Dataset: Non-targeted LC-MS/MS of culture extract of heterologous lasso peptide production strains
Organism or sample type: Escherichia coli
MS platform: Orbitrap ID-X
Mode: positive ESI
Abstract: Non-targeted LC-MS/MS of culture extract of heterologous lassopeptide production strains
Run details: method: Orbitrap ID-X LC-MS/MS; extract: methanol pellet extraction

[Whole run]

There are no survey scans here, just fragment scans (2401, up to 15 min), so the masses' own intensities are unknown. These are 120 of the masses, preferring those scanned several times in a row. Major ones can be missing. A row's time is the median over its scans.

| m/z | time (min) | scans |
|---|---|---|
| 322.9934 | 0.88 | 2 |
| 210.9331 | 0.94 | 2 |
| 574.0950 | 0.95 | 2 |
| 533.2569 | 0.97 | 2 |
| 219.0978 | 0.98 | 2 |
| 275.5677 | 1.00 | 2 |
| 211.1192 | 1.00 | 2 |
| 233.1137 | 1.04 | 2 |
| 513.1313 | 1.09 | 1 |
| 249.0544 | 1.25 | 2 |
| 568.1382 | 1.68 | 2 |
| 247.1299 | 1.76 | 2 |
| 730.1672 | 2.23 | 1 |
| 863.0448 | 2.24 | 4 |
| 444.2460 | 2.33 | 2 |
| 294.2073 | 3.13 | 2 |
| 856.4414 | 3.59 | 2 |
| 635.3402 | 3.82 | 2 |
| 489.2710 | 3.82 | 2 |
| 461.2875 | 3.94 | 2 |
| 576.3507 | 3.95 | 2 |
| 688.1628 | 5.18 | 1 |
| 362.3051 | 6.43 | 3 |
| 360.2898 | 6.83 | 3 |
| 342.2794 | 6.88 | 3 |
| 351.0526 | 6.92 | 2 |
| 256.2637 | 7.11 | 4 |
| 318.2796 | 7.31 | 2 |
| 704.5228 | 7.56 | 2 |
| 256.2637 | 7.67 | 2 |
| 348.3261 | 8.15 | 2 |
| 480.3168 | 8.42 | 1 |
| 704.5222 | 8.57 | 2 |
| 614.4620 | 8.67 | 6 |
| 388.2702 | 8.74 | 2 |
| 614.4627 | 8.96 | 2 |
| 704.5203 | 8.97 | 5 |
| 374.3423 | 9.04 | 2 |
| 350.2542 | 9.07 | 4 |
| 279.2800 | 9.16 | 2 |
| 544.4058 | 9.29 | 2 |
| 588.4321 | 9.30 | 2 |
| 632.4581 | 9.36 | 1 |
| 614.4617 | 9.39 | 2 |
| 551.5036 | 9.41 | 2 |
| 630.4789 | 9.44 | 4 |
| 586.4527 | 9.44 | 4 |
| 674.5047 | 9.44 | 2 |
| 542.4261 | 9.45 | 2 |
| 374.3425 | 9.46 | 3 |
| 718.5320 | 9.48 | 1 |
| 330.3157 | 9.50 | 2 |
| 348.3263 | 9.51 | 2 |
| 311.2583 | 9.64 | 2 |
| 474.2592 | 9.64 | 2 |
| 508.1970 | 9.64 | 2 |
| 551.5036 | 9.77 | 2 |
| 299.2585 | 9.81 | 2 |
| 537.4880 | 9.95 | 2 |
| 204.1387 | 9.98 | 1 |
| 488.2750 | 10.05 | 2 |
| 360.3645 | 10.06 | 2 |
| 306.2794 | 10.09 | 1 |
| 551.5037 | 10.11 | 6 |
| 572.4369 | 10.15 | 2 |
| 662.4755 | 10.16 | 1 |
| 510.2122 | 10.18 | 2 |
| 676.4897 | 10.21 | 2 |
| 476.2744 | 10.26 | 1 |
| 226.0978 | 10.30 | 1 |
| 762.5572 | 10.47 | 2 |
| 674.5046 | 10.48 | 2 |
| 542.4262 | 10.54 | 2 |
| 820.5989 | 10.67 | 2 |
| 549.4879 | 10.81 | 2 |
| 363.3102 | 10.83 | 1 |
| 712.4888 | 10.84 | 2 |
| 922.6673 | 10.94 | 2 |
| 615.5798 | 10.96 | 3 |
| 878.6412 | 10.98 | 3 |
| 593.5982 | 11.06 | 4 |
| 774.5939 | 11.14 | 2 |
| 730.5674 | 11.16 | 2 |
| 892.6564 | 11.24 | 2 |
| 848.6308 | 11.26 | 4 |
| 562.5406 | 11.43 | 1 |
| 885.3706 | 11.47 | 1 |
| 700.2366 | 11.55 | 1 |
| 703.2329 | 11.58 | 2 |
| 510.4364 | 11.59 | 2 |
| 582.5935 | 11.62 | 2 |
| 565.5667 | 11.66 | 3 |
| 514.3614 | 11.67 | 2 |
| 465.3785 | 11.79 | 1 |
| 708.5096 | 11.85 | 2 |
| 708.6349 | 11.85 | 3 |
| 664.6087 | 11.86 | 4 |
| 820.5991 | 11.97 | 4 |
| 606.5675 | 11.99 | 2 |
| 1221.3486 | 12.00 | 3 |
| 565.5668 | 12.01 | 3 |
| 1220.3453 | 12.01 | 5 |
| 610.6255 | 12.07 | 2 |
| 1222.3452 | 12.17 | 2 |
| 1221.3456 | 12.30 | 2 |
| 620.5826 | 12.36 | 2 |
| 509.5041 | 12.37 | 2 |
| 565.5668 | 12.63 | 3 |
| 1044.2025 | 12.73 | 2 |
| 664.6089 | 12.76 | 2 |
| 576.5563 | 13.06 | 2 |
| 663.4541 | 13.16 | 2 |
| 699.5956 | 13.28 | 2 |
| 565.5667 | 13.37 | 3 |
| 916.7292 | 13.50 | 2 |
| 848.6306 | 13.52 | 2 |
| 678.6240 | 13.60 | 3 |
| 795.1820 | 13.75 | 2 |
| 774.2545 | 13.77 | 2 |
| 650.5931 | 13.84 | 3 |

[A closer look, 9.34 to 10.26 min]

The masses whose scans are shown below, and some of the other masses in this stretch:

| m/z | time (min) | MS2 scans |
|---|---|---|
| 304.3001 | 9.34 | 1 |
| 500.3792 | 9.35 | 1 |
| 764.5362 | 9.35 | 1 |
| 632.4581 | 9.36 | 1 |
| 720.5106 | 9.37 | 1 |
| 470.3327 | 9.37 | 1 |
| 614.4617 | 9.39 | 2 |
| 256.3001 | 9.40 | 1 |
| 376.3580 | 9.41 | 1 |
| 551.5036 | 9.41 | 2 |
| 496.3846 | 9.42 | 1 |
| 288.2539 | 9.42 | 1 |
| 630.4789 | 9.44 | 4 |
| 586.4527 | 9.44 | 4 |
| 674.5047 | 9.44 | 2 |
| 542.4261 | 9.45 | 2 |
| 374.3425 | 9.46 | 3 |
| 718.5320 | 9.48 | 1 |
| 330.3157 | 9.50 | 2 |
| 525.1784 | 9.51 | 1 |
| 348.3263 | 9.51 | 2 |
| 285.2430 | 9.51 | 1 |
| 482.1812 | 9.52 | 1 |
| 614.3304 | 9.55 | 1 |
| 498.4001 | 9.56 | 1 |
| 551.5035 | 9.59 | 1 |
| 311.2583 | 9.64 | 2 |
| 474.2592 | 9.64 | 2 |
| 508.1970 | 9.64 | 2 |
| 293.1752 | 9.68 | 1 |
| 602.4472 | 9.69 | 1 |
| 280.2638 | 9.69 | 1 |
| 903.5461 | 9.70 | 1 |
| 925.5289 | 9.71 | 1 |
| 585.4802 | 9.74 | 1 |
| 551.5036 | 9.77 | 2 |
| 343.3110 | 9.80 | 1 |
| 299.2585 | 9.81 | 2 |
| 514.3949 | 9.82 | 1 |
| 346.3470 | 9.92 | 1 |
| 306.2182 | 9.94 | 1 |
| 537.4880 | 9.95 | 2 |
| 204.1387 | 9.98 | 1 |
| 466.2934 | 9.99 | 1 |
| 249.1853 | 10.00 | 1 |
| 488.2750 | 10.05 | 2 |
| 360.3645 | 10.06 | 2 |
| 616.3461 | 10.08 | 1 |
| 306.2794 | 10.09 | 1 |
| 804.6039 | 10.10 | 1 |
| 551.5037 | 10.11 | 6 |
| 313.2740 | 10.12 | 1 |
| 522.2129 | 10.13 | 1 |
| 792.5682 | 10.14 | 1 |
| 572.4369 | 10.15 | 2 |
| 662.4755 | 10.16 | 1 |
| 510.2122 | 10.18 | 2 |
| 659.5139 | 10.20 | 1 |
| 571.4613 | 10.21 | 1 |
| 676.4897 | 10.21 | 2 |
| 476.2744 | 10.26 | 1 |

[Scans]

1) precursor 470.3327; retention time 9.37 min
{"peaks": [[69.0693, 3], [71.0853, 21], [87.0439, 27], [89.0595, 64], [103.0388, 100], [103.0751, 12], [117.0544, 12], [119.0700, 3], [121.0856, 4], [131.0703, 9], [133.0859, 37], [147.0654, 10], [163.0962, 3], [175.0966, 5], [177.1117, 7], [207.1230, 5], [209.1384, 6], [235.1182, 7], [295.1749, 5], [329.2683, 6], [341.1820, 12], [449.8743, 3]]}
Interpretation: Likely formula C22H44O9 ([M+NH4]+, ion C22H48NO9+). Confidence 0.99.
Fragment ions: m/z 71.0853 C5H11+; m/z 87.0439 C4H7O2+; m/z 89.0595 C4H9O2+; m/z 103.0388 C4H7O3+; m/z 103.0751 C5H11O2+; m/z 117.0544 C5H9O3+; m/z 131.0703 C6H11O3+; m/z 147.0654 C6H11O4+; m/z 175.0966 C8H15O4+; m/z 177.1117 C8H17O4+; m/z 207.1230 C9H19O5+; m/z 209.1384 C9H21O5+; m/z 235.1182 C10H19O6+; m/z 295.1749 C13H27O7+; m/z 329.2683 C19H37O4+

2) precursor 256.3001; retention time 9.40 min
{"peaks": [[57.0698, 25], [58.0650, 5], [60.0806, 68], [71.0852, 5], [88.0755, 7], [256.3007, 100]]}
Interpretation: Trimethyltetradecylammonium, CCCCCCCCCCCCCC[N+](C)(C)C or a close isomer (C17H38N, [M]+). Confidence 0.94.
Fragment ions: m/z 57.0698 C4H9+; m/z 58.0650 C3H8N+; m/z 60.0806 C3H10N+; m/z 71.0852 C5H11+; m/z 256.3007 precursor

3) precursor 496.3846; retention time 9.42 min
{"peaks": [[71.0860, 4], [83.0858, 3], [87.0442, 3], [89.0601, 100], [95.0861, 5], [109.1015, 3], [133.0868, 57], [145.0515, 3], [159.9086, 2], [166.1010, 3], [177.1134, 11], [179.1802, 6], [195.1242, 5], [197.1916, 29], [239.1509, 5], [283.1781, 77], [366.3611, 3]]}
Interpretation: Ion formula probably C25H54NO8+. This spectrum alone may not be enough to confirm it. Confidence 0.70.
Fragment ions: m/z 89.0601 C4H9O2+; m/z 95.0861 C7H11+; m/z 179.1802 C13H23+
Chance of each structure for C25H50O8 [M+NH4]+: CCCCCCCCCCCCOCCOCCOCCOCCOCCOCC(=O)OC, p=0.32; not listed, p=0.68

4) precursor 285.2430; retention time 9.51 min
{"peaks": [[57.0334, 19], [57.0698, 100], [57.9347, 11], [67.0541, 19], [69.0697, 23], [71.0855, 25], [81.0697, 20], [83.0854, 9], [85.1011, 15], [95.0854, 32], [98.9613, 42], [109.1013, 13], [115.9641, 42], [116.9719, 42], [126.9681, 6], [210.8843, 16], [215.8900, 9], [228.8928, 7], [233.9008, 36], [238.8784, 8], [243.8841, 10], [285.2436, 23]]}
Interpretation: Composition C17H33O3+; not identified further. Confidence 0.99.
Fragment ions: m/z 57.0334 C3H5O+; m/z 57.0698 C4H9+; m/z 67.0541 C5H7+; m/z 69.0697 C5H9+; m/z 71.0855 C5H11+; m/z 81.0697 C6H9+; m/z 83.0854 C6H11+; m/z 85.1011 C6H13+; m/z 95.0854 C7H11+; m/z 109.1013 C8H13+; m/z 285.2436 precursor

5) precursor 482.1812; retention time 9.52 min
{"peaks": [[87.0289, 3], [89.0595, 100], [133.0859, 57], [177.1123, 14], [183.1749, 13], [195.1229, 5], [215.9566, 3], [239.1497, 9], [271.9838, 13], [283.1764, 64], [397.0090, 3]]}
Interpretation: By mass alone: 89.0595 C4H9O2+. No confident formula. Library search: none.

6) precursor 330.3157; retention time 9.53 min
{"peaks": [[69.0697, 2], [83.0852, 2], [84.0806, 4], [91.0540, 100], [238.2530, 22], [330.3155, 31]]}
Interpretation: Composition C23H40N+; not identified further. Confidence 1.00.
Fragment ions: m/z 91.0540 C7H7+; m/z 238.2530 C16H32N+ (C7H8 lost); m/z 330.3155 precursor

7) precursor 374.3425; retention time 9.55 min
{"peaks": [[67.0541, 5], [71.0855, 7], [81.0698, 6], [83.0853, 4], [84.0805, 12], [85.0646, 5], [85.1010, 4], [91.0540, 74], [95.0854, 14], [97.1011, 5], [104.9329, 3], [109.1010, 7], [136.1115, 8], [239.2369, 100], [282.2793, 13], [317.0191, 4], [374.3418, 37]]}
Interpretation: Likely formula C25H44NO ([M]+, ion C25H44NO+). Confidence 0.89.
Fragment ions: m/z 67.0541 C5H7+; m/z 71.0855 C5H11+; m/z 81.0698 C6H9+; m/z 84.0805 C5H10N+; m/z 85.0646 C5H9O+; m/z 91.0540 C7H7+; m/z 95.0854 C7H11+; m/z 97.1011 C7H13+; m/z 109.1010 C8H13+; m/z 136.1115 C9H14N+; m/z 239.2369 C16H31O+; m/z 282.2793 C18H36NO+ (C7H8 lost); m/z 374.3418 precursor
Chance of each structure for C25H44NO [M]+: CCCCCCCCCCCC(=O)CCCC[N+](C)(C)Cc1ccccc1 (in silico), p=0.15; CCCCCCCCCCCCC(=O)CCC[N+](C)(C)Cc1ccccc1 (in silico), p=0.06; not listed, p=0.79

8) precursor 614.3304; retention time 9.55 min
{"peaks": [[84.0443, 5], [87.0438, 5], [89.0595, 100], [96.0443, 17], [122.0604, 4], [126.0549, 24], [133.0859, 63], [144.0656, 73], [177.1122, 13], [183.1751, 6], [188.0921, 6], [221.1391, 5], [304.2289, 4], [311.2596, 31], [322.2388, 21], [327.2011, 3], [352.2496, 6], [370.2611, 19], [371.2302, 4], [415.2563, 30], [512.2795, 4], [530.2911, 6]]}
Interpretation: By mass alone: 144.0656 C6H10NO3+, 126.0549 C6H8NO2+, 96.0443 C5H6NO+, 89.0595 C4H9O2+, 87.0438 C4H7O2+. No confident formula. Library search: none.

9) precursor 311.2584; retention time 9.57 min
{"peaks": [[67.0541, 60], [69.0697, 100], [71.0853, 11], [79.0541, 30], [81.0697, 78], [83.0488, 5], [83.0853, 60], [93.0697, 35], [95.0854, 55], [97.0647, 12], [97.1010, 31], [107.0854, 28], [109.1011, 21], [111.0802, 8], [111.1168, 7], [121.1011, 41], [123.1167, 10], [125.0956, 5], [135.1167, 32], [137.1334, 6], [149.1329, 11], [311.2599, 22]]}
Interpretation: Composition C19H35O3+; not identified further. Confidence 1.00.
Fragment ions: m/z 67.0541 C5H7+; m/z 69.0697 C5H9+; m/z 71.0853 C5H11+; m/z 79.0541 C6H7+; m/z 81.0697 C6H9+; m/z 83.0488 C5H7O+; m/z 83.0853 C6H11+; m/z 93.0697 C7H9+; m/z 95.0854 C7H11+; m/z 97.0647 C6H9O+; m/z 97.1010 C7H13+; m/z 107.0854 C8H11+; m/z 109.1011 C8H13+; m/z 111.0802 C7H11O+; m/z 111.1168 C8H15+; m/z 121.1011 C9H13+; m/z 123.1167 C9H15+; m/z 125.0956 C8H13O+; m/z 135.1167 C10H15+; m/z 149.1329 C11H17+; m/z 311.2599 precursor

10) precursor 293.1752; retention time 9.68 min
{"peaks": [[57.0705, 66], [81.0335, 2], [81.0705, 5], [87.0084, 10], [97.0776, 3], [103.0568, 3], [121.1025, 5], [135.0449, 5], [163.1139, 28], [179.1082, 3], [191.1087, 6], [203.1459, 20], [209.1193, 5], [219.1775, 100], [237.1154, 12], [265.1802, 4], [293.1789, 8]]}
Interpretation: Ion formula probably C17H25O4+. This spectrum alone may not be enough to confirm it. Some main peaks are unassigned, so the spectrum may be mixed.

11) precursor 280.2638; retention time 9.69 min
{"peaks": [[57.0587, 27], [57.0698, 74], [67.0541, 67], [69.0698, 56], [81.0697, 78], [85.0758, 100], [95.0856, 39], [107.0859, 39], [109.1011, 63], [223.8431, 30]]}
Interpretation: Composition C18H34NO+; not identified further. Confidence 1.00.
Fragment ions: m/z 57.0698 C4H9+; m/z 67.0541 C5H7+; m/z 69.0698 C5H9+; m/z 81.0697 C6H9+; m/z 95.0856 C7H11+; m/z 107.0859 C8H11+; m/z 109.1011 C8H13+

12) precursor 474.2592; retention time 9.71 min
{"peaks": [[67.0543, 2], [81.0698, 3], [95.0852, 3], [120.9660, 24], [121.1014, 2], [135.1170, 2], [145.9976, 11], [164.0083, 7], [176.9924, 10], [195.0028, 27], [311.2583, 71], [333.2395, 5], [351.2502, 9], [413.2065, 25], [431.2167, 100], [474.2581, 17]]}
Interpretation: Composition C21H42NNaO7P+; not identified further. Confidence 1.00.
Fragment ions: m/z 145.9976 C2H6NNaO3P+; m/z 164.0083 C2H8NNaO4P+; m/z 176.9924 C3H7NaO5P+; m/z 195.0028 C3H9NaO6P+; m/z 311.2583 C19H35O3+; m/z 333.2395 C19H34NaO3+; m/z 351.2502 C19H36NaO4+; m/z 413.2065 C19H35NaO6P+ (C2H7NO lost); m/z 431.2167 C19H37NaO7P+ (C2H5N lost); m/z 474.2581 precursor

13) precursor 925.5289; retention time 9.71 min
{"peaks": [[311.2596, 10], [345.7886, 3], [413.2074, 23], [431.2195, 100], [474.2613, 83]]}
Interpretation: Composition C42H84N2NaO14P2+; not identified further. Confidence 0.98.
Fragment ions: m/z 311.2596 C22H33N+•

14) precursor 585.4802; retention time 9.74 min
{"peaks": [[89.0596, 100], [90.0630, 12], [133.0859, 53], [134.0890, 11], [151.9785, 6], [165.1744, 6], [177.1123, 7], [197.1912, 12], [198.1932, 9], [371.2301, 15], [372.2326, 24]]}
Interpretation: By mass alone: 89.0596 C4H9O2+. No confident formula. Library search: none.

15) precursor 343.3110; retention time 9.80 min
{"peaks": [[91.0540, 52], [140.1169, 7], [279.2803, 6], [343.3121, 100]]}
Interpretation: Composition C23H39N2+; not identified further. Confidence 0.99.
Fragment ions: m/z 91.0540 C7H7+; m/z 343.3121 precursor

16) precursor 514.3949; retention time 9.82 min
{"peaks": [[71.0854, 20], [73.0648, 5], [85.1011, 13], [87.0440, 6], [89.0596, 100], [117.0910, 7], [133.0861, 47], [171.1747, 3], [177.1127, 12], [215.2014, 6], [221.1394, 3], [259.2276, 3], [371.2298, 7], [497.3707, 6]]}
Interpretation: Tentatively CCCCCCCCCOCCOCCOCCOCCOCCOCCOCCOCCO (C25H52O9, [M+NH4]+). Confidence 0.64.
Fragment ions: m/z 71.0854 C5H11+; m/z 73.0648 C4H9O+; m/z 85.1011 C6H13+; m/z 87.0440 C4H7O2+; m/z 89.0596 C4H9O2+; m/z 117.0910 C6H13O2+; m/z 177.1127 C8H17O4+
Chance of each structure for C25H52O9 [M+NH4]+: CCCCCCCCCOCCOCCOCCOCCOCCOCCOCCOCCO, p=0.64; not listed, p=0.36

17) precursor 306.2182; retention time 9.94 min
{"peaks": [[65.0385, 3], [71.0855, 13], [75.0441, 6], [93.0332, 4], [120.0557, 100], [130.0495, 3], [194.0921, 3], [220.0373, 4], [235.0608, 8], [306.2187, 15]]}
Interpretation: Likely formula C17H27N3O2 ([M+H]+, ion C17H28N3O2+). Confidence 0.96.
Fragment ions: m/z 71.0855 C5H11+; m/z 75.0441 C3H7O2+; m/z 93.0332 C6H5O+; m/z 120.0557 C6H6N3+; m/z 306.2187 precursor
Chance of each structure for C17H27N3O2 [M+H]+: CCCCC(CC)COCC(O)Cn1nnc2ccccc21 (in silico), p=0.15; not listed, p=0.85

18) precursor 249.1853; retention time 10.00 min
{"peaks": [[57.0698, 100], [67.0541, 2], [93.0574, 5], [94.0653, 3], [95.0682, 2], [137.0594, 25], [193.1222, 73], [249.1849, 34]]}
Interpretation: Composition C16H25O2+; not identified further. Confidence 1.00.
Fragment ions: m/z 57.0698 C4H9+; m/z 137.0594 C8H9O2+; m/z 193.1222 C12H17O2+ (C4H8 lost); m/z 249.1849 precursor

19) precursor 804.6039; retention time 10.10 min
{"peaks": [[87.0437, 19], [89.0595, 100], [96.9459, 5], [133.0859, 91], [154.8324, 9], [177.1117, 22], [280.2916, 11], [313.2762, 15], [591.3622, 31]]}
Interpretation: Ion formula probably C40H86NO14+. Confidence 0.50.
Fragment ions: m/z 87.0437 C4H7O2+; m/z 89.0595 C4H9O2+; m/z 177.1117 C8H17O4+; m/z 313.2762 C22H35N+•
Chance of each structure for C40H82O14 [M+NH4]+: CCCCCCCCCCCCCCOCCOCCOCCOCCOCCOCCOCCOCCOCCOCCOCCOCCOCCO, p=0.42; not listed, p=0.58

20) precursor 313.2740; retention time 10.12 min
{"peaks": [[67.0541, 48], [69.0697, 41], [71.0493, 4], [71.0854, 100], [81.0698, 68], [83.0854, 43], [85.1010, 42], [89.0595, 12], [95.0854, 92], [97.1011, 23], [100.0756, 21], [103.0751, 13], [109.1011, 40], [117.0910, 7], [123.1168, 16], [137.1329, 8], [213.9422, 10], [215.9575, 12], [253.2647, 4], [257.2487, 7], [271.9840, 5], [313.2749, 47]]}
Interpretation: Composition C19H37O3+; not identified further. Confidence 1.00.
Fragment ions: m/z 67.0541 C5H7+; m/z 69.0697 C5H9+; m/z 71.0854 C5H11+; m/z 81.0698 C6H9+; m/z 83.0854 C6H11+; m/z 85.1010 C6H13+; m/z 95.0854 C7H11+; m/z 97.1011 C7H13+; m/z 103.0751 C5H11O2+; m/z 109.1011 C8H13+; m/z 117.0910 C6H13O2+; m/z 123.1168 C9H15+; m/z 137.1329 C10H17+; m/z 313.2749 precursor

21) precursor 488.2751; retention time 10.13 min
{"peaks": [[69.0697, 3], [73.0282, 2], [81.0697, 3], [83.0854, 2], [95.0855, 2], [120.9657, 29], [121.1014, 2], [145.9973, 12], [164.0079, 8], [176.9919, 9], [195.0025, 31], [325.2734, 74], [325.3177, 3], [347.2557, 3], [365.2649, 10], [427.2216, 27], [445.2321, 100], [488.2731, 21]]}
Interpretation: Likely formula C22H44NO7P ([M+Na]+, ion C22H44NNaO7P+). Confidence 0.98.
Fragment ions: m/z 145.9973 C2H6NNaO3P+; m/z 164.0079 C2H8NNaO4P+; m/z 176.9919 C3H7NaO5P+; m/z 195.0025 C3H9NaO6P+; m/z 325.2734 C20H37O3+; m/z 365.2649 C20H38NaO4+; m/z 427.2216 C20H37NaO6P+ (C2H7NO lost); m/z 445.2321 C20H39NaO7P+ (C2H5N lost); m/z 488.2731 precursor

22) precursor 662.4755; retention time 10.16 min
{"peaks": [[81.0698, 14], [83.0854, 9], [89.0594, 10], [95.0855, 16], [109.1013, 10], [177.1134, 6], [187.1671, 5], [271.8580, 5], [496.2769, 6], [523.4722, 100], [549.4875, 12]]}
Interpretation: Composition C35H69NO8P+; not identified further. Confidence 0.95. Class: Glycerophospholipids.
Fragment ions: m/z 81.0698 C6H9+; m/z 83.0854 C6H11+; m/z 95.0855 C7H11+; m/z 109.1013 C8H13+; m/z 523.4722 C33H63O4+

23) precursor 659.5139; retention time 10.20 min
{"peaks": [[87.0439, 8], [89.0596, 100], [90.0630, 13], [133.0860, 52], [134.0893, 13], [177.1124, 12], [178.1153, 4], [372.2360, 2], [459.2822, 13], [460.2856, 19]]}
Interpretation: Composition C33H72NO11+; not identified further. The selected precursor is its M+1 isotope peak. Confidence 0.91.

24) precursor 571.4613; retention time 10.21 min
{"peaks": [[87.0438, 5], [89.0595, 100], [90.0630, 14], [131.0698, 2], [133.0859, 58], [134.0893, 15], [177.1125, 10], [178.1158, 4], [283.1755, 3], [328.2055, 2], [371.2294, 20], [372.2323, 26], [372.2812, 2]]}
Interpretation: Likely formula C29H60O9 ([M+NH4]+, ion C29H64NO9+). The selected precursor is its M+1 isotope peak. Confidence 0.88.

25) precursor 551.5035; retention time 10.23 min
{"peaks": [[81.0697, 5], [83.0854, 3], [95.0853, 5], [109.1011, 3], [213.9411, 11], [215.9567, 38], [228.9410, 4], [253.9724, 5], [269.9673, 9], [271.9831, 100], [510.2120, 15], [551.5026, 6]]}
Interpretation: Ion formula probably C35H67O4+. This scan alone may not settle the call. Some main peaks are unassigned, so the spectrum may be mixed.

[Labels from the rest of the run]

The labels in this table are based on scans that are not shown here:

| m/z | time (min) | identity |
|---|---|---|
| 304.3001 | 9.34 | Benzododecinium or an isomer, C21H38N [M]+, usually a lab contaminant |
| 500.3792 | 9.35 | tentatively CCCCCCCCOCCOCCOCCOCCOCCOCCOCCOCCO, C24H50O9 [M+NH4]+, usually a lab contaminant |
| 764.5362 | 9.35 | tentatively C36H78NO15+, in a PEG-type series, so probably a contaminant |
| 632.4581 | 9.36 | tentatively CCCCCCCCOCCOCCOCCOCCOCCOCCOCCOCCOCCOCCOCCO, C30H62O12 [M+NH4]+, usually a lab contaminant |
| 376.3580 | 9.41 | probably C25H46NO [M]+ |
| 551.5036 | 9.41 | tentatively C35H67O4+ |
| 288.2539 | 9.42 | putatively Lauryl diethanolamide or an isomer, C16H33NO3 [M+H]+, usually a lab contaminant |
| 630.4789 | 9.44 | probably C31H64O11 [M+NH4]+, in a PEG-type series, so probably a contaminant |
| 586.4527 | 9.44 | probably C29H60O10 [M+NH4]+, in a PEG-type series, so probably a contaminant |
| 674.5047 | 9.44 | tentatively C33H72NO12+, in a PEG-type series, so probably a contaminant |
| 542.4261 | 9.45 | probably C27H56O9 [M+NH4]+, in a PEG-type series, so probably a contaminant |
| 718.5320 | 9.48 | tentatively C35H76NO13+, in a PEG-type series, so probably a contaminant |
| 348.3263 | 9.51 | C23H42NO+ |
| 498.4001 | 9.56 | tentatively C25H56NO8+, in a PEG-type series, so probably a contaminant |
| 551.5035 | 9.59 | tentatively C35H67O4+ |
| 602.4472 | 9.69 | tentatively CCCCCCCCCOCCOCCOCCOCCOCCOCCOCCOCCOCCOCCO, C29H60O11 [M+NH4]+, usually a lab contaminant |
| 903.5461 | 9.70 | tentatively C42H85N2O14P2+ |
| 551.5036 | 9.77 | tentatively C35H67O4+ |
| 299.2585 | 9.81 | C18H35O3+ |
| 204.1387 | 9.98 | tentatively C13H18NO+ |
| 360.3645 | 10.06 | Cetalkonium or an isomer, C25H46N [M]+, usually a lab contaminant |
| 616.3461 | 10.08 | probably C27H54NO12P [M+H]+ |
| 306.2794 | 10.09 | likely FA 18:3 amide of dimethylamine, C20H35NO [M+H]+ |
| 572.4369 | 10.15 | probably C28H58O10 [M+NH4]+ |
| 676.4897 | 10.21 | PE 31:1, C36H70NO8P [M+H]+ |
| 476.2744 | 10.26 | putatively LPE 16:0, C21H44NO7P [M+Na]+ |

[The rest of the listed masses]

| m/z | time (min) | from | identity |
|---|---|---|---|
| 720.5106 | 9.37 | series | likely an ethoxylated polymer, one of a series 44.026 Da apart in neutral mass |
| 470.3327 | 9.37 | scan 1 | probably C22H44O9 [M+NH4]+ |
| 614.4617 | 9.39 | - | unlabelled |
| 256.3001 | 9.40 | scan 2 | Trimethyltetradecylammonium or an isomer, C17H38N [M]+, usually a lab contaminant |
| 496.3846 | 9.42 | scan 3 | tentatively C25H54NO8+ |
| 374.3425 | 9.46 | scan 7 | probably C25H44NO [M]+ |
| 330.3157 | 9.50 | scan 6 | C23H40N+ |
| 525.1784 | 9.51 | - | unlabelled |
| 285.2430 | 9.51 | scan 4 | C17H33O3+ |
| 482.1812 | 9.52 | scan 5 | unlabelled |
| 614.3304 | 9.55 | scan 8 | unlabelled |
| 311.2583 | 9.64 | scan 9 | C19H35O3+ |
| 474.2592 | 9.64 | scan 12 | C21H42NNaO7P+ |
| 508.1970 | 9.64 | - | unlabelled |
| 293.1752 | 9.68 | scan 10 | tentatively C17H25O4+ (the spectrum may be mixed) |
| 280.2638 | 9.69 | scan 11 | C18H34NO+ |
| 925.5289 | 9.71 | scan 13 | C42H84N2NaO14P2+ |
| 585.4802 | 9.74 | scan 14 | unlabelled |
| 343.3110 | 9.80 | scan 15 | C23H39N2+ |
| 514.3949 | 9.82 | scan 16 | tentatively CCCCCCCCCOCCOCCOCCOCCOCCOCCOCCOCCO, C25H52O9 [M+NH4]+, usually a lab contaminant |
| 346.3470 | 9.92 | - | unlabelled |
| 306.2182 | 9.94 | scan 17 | probably C17H27N3O2 [M+H]+ |
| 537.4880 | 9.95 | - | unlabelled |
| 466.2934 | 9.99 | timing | probably [M+H]+ of the molecule that gives 488.2750 (C22H44NO7P) |
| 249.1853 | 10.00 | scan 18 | C16H25O2+ |
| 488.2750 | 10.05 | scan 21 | probably C22H44NO7P [M+Na]+ |
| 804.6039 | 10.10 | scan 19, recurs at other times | tentatively C40H86NO14+ (perhaps background, or a peak's tail) |
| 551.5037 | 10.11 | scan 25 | tentatively C35H67O4+ (the spectrum may be mixed) |
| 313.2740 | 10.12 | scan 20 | C19H37O3+ |
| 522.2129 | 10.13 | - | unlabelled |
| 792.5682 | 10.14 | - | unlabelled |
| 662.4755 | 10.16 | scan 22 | C35H69NO8P+ |
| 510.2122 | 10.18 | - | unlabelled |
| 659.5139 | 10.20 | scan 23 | perhaps an isotope peak of C33H72NO11+ |
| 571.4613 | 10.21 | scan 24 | perhaps an isotope peak of C29H64NO9+ |

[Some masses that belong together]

- At 10.05 min, 2 masses probably come from one molecule, C22H44NO7P: 488.2750 [M+Na]+ and 466.2934 [M+H]+.